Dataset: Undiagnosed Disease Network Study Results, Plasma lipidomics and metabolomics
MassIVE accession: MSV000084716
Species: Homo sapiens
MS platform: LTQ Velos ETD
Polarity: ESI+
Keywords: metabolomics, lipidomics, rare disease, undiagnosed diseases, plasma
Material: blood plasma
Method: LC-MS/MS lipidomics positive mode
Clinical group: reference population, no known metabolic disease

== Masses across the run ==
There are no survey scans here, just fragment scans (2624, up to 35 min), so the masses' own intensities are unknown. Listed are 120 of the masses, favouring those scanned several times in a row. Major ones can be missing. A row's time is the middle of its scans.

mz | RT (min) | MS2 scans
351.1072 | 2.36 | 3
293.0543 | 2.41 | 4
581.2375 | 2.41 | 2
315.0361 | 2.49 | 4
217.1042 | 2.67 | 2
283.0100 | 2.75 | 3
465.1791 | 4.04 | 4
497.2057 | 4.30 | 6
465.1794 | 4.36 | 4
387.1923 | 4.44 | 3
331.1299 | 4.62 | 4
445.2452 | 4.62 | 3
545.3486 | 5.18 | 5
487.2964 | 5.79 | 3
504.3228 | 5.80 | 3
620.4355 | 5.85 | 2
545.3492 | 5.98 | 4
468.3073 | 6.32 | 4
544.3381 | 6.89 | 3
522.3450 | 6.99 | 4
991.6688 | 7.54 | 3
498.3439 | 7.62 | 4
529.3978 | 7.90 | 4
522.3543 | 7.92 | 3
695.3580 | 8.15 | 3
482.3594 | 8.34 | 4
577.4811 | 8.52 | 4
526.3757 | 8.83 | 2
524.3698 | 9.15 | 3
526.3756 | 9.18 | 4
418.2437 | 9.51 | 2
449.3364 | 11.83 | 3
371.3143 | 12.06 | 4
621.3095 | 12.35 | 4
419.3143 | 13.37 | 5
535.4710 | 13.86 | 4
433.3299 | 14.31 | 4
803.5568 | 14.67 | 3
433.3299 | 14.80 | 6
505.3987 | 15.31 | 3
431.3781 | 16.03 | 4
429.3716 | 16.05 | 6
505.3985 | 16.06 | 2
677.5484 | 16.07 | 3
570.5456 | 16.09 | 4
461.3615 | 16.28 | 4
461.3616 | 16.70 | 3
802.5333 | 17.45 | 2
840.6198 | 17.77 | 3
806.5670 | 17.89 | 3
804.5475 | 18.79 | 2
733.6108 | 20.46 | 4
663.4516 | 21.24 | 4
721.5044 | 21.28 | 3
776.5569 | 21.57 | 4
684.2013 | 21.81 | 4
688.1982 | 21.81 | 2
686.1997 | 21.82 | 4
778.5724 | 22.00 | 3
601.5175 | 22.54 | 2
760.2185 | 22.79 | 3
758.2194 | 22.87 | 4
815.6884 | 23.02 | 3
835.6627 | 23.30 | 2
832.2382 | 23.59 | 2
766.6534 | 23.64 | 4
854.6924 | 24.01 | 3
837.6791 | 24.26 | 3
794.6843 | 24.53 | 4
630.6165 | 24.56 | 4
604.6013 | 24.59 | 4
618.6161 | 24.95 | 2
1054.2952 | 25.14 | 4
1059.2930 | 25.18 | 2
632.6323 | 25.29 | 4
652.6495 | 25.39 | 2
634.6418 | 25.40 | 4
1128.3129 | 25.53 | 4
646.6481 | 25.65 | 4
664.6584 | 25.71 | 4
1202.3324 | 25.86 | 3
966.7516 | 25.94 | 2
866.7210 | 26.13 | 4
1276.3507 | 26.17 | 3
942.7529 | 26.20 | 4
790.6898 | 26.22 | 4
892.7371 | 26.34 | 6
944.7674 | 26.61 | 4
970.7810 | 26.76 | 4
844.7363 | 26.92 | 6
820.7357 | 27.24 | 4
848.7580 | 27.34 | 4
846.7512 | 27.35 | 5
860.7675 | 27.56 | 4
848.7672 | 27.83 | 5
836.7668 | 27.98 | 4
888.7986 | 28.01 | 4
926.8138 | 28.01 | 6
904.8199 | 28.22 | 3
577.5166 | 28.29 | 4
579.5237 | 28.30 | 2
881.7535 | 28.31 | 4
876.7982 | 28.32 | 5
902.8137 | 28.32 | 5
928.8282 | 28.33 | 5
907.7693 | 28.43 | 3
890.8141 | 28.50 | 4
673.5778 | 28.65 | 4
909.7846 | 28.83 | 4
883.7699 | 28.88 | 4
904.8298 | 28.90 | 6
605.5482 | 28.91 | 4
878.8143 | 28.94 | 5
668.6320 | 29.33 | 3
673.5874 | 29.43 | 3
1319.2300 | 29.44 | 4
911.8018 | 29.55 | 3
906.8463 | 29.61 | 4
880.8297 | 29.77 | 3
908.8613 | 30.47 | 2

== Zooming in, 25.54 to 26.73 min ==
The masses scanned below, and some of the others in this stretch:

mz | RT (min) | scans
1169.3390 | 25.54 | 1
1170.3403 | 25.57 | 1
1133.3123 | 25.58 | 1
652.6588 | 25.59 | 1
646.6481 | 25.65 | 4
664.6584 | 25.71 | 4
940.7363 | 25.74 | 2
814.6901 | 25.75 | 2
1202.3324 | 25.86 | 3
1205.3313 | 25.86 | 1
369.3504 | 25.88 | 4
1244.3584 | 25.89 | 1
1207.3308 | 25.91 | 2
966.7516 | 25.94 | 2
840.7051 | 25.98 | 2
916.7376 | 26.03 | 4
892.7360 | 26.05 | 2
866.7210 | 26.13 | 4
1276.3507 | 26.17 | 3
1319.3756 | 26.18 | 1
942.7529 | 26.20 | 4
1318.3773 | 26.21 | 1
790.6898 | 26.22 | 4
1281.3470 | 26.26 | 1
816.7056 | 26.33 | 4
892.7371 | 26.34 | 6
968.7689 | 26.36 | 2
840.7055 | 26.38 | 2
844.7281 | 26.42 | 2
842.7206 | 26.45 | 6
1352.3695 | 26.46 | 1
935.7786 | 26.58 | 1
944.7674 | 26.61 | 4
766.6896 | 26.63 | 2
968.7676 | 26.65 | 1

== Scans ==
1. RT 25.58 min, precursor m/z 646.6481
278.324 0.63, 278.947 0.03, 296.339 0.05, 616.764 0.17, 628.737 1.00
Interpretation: Ion formula probably C43H84NO2+. This scan alone may not settle the call. Much of the strong signal is not assigned to this ion.

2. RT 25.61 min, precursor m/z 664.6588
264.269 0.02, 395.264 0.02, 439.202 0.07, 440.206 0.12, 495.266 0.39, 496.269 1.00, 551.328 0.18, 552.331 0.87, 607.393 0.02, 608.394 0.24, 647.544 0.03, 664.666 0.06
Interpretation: Ion formula probably C43H86NO3+. Much of the strong signal is not assigned to this ion.

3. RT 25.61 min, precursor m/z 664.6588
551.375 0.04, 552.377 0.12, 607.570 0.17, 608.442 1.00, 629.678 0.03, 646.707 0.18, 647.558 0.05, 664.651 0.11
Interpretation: Ion formula probably C43H86NO3+. This scan alone may not settle the call. Much of the strong signal is not assigned to this ion.

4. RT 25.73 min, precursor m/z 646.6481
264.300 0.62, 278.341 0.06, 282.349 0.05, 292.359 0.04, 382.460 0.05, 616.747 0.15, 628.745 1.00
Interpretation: Likely inorganic or metal-containing ion. This scan alone may not settle the call.

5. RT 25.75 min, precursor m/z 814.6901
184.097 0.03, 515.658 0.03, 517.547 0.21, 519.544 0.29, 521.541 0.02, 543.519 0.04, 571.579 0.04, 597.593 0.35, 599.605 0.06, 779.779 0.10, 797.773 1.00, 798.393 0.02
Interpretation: Ion formula C51H92NO6+; adduct and structure open. This scan alone may not settle the call. Much of the strong signal is not assigned to this ion.

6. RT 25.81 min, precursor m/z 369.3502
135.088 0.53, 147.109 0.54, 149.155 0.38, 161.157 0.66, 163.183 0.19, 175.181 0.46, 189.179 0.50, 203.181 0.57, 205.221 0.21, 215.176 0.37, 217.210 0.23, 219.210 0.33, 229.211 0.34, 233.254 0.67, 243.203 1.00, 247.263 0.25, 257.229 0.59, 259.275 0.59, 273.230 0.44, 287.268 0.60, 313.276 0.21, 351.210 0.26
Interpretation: Ion formula probably C27H45+. This scan alone may not settle the call. Much of the strong signal is not assigned to this ion.

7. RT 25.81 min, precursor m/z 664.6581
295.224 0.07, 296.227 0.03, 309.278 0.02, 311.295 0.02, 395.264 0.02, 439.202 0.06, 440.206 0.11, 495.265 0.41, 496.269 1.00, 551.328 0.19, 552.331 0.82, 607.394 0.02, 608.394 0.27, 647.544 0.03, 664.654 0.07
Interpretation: Ion formula probably C43H86NO3+. Much of the strong signal is not assigned to this ion.

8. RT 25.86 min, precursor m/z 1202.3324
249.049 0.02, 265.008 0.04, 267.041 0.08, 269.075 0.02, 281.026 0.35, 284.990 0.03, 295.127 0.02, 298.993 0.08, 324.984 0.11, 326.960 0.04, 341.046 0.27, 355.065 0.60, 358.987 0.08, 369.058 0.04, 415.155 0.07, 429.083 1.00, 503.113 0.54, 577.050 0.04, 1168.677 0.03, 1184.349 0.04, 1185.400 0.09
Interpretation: Likely siloxane background ion. This scan alone may not settle the call.

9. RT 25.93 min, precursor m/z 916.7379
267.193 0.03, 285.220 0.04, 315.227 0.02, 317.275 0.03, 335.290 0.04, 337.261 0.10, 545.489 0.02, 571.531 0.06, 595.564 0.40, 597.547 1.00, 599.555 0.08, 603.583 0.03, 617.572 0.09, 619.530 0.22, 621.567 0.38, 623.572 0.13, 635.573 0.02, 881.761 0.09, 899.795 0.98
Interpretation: Ion formula probably C59H98NO6+. Likely class: Glycerolipids.
Assigned peaks:
337.261 = C20H35NO3+•
571.531 = C35H71O5+
595.564 = C38H75O4+
617.572 = C37H77O6+
619.530 = C39H71O5+

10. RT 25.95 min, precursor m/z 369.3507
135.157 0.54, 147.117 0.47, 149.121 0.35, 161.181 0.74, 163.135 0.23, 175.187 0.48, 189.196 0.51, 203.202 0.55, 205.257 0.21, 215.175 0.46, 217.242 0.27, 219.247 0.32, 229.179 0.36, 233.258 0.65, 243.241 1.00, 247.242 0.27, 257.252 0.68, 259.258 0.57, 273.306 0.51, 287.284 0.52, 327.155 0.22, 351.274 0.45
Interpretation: Ion formula probably C27H45+. This scan alone may not settle the call. Much of the strong signal is not assigned to this ion.

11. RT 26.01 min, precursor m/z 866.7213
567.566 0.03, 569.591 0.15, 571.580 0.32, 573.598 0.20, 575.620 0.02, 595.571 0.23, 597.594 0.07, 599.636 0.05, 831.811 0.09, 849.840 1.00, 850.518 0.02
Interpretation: Ion formula probably C55H96NO6+. Much of the strong signal is not assigned to this ion.

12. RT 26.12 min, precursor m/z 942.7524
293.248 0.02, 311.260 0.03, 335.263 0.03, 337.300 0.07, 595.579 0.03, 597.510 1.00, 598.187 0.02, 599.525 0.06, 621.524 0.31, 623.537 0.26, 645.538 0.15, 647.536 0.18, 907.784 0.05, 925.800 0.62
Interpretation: Ion formula probably C61H100NO6+.
Assigned peaks:
597.510 = C36H69O6+
599.525 = C36H71O6+
621.524 = C42H69O3+
623.537 = C42H71O3+
647.536 = C44H71O3+

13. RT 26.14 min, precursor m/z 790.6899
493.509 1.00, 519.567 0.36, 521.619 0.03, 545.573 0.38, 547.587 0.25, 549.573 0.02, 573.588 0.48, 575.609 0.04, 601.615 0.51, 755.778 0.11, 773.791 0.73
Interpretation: Ion formula C49H92NO6+; adduct and structure open. This scan alone may not settle the call.

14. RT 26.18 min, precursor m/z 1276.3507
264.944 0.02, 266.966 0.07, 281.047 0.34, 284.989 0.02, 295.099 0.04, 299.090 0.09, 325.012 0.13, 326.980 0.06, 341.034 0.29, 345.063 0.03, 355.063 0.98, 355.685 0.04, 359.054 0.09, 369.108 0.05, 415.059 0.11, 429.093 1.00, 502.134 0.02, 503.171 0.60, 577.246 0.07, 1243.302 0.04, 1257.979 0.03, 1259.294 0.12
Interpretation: Likely siloxane background ion. This scan alone may not settle the call.

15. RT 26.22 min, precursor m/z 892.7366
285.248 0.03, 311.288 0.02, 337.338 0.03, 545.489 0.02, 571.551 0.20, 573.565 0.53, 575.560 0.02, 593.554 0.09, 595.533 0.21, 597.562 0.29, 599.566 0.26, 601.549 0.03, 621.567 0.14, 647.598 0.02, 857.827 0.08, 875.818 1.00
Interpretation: Ion formula C57H98NO6+; adduct and structure open. This scan alone may not settle the call.

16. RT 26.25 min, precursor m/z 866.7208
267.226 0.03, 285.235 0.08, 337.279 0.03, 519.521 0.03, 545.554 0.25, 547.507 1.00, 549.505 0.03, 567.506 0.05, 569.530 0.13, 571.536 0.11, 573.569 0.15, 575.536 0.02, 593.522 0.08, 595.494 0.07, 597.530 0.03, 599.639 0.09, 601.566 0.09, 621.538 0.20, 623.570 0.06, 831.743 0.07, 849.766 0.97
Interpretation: Ion formula probably C55H96NO6+.

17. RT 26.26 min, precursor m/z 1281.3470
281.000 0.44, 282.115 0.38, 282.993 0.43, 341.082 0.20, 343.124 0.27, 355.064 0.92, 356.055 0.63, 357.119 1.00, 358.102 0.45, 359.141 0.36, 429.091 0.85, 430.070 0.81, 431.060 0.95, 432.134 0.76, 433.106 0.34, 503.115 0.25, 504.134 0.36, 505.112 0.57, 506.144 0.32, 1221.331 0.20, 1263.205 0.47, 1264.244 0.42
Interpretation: Likely siloxane background ion. This scan alone may not settle the call.

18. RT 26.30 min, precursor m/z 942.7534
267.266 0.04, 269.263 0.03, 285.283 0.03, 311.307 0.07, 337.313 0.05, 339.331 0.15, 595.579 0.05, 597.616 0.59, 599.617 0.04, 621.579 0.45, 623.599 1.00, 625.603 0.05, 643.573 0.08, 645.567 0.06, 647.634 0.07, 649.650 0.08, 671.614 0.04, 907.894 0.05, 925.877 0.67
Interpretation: Ion formula probably C61H100NO6+.
Assigned peaks:
595.579 = C42H75O+
597.616 = C39H81O3+
621.579 = C40H77O4+
647.634 = C43H83O3+
649.650 = C43H85O3+

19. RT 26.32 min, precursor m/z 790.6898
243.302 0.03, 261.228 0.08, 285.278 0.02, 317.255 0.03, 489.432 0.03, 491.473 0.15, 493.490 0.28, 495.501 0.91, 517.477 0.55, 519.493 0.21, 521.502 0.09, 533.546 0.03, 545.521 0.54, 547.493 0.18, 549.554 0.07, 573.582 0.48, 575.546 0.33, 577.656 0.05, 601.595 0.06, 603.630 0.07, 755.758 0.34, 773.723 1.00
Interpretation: Ion formula C49H92NO6+; adduct and structure open. This scan alone may not settle the call.

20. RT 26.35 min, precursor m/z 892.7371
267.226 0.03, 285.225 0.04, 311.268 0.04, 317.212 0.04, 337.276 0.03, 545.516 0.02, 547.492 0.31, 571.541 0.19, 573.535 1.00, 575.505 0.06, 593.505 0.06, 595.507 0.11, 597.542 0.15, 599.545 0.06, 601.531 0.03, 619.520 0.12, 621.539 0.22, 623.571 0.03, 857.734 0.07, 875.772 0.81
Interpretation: Ion formula C57H98NO6+; adduct and structure open. This scan alone may not settle the call.
Assigned peaks:
317.212 = C20H29O3+
547.492 = C32H67O6+
571.541 = C39H71O2+
595.507 = C40H67O3+
597.542 = C37H73O5+

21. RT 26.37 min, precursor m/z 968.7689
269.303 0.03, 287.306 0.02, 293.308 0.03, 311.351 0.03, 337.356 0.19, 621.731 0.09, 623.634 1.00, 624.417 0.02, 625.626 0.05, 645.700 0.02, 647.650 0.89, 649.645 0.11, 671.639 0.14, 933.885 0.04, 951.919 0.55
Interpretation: C63H102NO6+; most likely C63H98O6 as [M+NH4]+. No structure assigned.
Assigned peaks:
623.634 = C41H83O3+
625.626 = C44H81O+
647.650 = C47H83+
649.645 = C43H85O3+

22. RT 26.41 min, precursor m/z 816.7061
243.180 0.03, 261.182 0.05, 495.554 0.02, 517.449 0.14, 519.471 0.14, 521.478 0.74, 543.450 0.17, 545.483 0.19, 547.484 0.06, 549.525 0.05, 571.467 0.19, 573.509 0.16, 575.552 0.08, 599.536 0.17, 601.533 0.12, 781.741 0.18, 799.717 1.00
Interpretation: Ion formula probably C51H94NO6+.

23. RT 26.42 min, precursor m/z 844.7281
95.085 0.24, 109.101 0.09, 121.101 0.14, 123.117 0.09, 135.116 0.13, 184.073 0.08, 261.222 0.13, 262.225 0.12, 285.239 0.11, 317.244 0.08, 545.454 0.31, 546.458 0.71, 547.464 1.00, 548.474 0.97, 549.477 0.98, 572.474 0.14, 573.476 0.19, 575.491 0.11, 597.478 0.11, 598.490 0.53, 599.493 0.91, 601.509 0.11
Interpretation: Ion formula probably C53H96NO6+. The selected precursor is its M+2 isotope peak.

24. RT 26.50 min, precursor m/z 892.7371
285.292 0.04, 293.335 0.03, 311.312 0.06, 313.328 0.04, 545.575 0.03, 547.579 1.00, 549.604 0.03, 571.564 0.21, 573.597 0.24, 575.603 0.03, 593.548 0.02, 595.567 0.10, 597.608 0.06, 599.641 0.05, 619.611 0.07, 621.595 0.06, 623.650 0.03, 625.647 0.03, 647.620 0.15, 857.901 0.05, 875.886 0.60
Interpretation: Ion formula probably C57H98NO6+.
Assigned peaks:
547.579 = C38H75O+
571.564 = C36H75O4+
573.597 = C40H77O+
595.567 = C38H75O4+
621.595 = C44H77O+

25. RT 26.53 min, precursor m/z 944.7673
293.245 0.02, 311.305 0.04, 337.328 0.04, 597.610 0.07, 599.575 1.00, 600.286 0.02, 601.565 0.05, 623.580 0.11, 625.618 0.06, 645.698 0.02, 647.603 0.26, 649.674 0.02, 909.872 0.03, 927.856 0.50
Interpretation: Ion formula probably C61H102NO6+.
Assigned peaks:
599.575 = C41H75O2+

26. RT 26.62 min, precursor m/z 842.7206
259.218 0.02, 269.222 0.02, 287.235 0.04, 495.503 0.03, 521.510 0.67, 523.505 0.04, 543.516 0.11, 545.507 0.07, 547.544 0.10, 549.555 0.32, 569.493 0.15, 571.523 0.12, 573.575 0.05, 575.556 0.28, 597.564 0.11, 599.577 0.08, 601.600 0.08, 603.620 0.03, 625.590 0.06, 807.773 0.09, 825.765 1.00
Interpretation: Ion formula probably C53H96NO6+.

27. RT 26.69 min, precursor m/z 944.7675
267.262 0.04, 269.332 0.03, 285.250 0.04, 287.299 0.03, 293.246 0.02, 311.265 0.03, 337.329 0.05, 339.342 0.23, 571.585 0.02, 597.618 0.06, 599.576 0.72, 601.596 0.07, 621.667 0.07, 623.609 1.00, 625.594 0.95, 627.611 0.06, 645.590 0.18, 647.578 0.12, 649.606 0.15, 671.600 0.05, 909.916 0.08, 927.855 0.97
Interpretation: Ion formula probably C61H102NO6+.

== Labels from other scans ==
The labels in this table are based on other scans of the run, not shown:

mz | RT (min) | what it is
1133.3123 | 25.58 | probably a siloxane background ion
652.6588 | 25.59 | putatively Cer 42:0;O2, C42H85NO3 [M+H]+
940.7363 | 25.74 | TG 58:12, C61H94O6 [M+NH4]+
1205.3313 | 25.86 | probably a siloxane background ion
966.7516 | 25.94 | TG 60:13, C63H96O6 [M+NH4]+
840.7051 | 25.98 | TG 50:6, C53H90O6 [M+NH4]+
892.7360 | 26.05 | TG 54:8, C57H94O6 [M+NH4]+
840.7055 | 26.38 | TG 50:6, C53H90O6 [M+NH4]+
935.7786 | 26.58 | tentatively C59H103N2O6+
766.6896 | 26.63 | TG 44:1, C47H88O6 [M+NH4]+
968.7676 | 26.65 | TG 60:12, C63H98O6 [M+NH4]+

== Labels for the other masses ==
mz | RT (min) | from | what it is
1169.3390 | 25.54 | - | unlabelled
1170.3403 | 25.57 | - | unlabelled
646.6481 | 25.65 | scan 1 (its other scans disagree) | tentatively C43H84NO2+ (the spectrum may be mixed)
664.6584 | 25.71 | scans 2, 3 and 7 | tentatively C43H86NO3+ (the spectrum may be mixed)
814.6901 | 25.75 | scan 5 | probably C51H92NO6+ (the spectrum may be mixed)
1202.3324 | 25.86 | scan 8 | probably a siloxane background ion
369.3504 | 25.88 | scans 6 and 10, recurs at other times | tentatively C27H45+ (the spectrum may be mixed) (perhaps background, or a peak's tail)
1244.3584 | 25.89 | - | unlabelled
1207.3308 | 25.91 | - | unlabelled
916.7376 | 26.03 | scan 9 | tentatively C59H98NO6+
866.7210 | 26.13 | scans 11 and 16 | tentatively C55H96NO6+ (the spectrum may be mixed)
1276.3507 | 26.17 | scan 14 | probably a siloxane background ion
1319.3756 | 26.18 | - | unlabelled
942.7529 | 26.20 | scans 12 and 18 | tentatively C61H100NO6+
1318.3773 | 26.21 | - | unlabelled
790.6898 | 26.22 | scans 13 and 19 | probably C49H92NO6+
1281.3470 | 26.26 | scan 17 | probably a siloxane background ion
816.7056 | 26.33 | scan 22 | tentatively C51H94NO6+
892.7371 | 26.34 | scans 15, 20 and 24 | probably C57H98NO6+
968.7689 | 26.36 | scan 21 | probably C63H98O6 [M+NH4]+
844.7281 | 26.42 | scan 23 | perhaps an isotope peak of C53H96NO6+
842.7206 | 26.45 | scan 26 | tentatively C53H96NO6+
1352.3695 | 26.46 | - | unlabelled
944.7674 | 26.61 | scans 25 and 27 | tentatively C61H102NO6+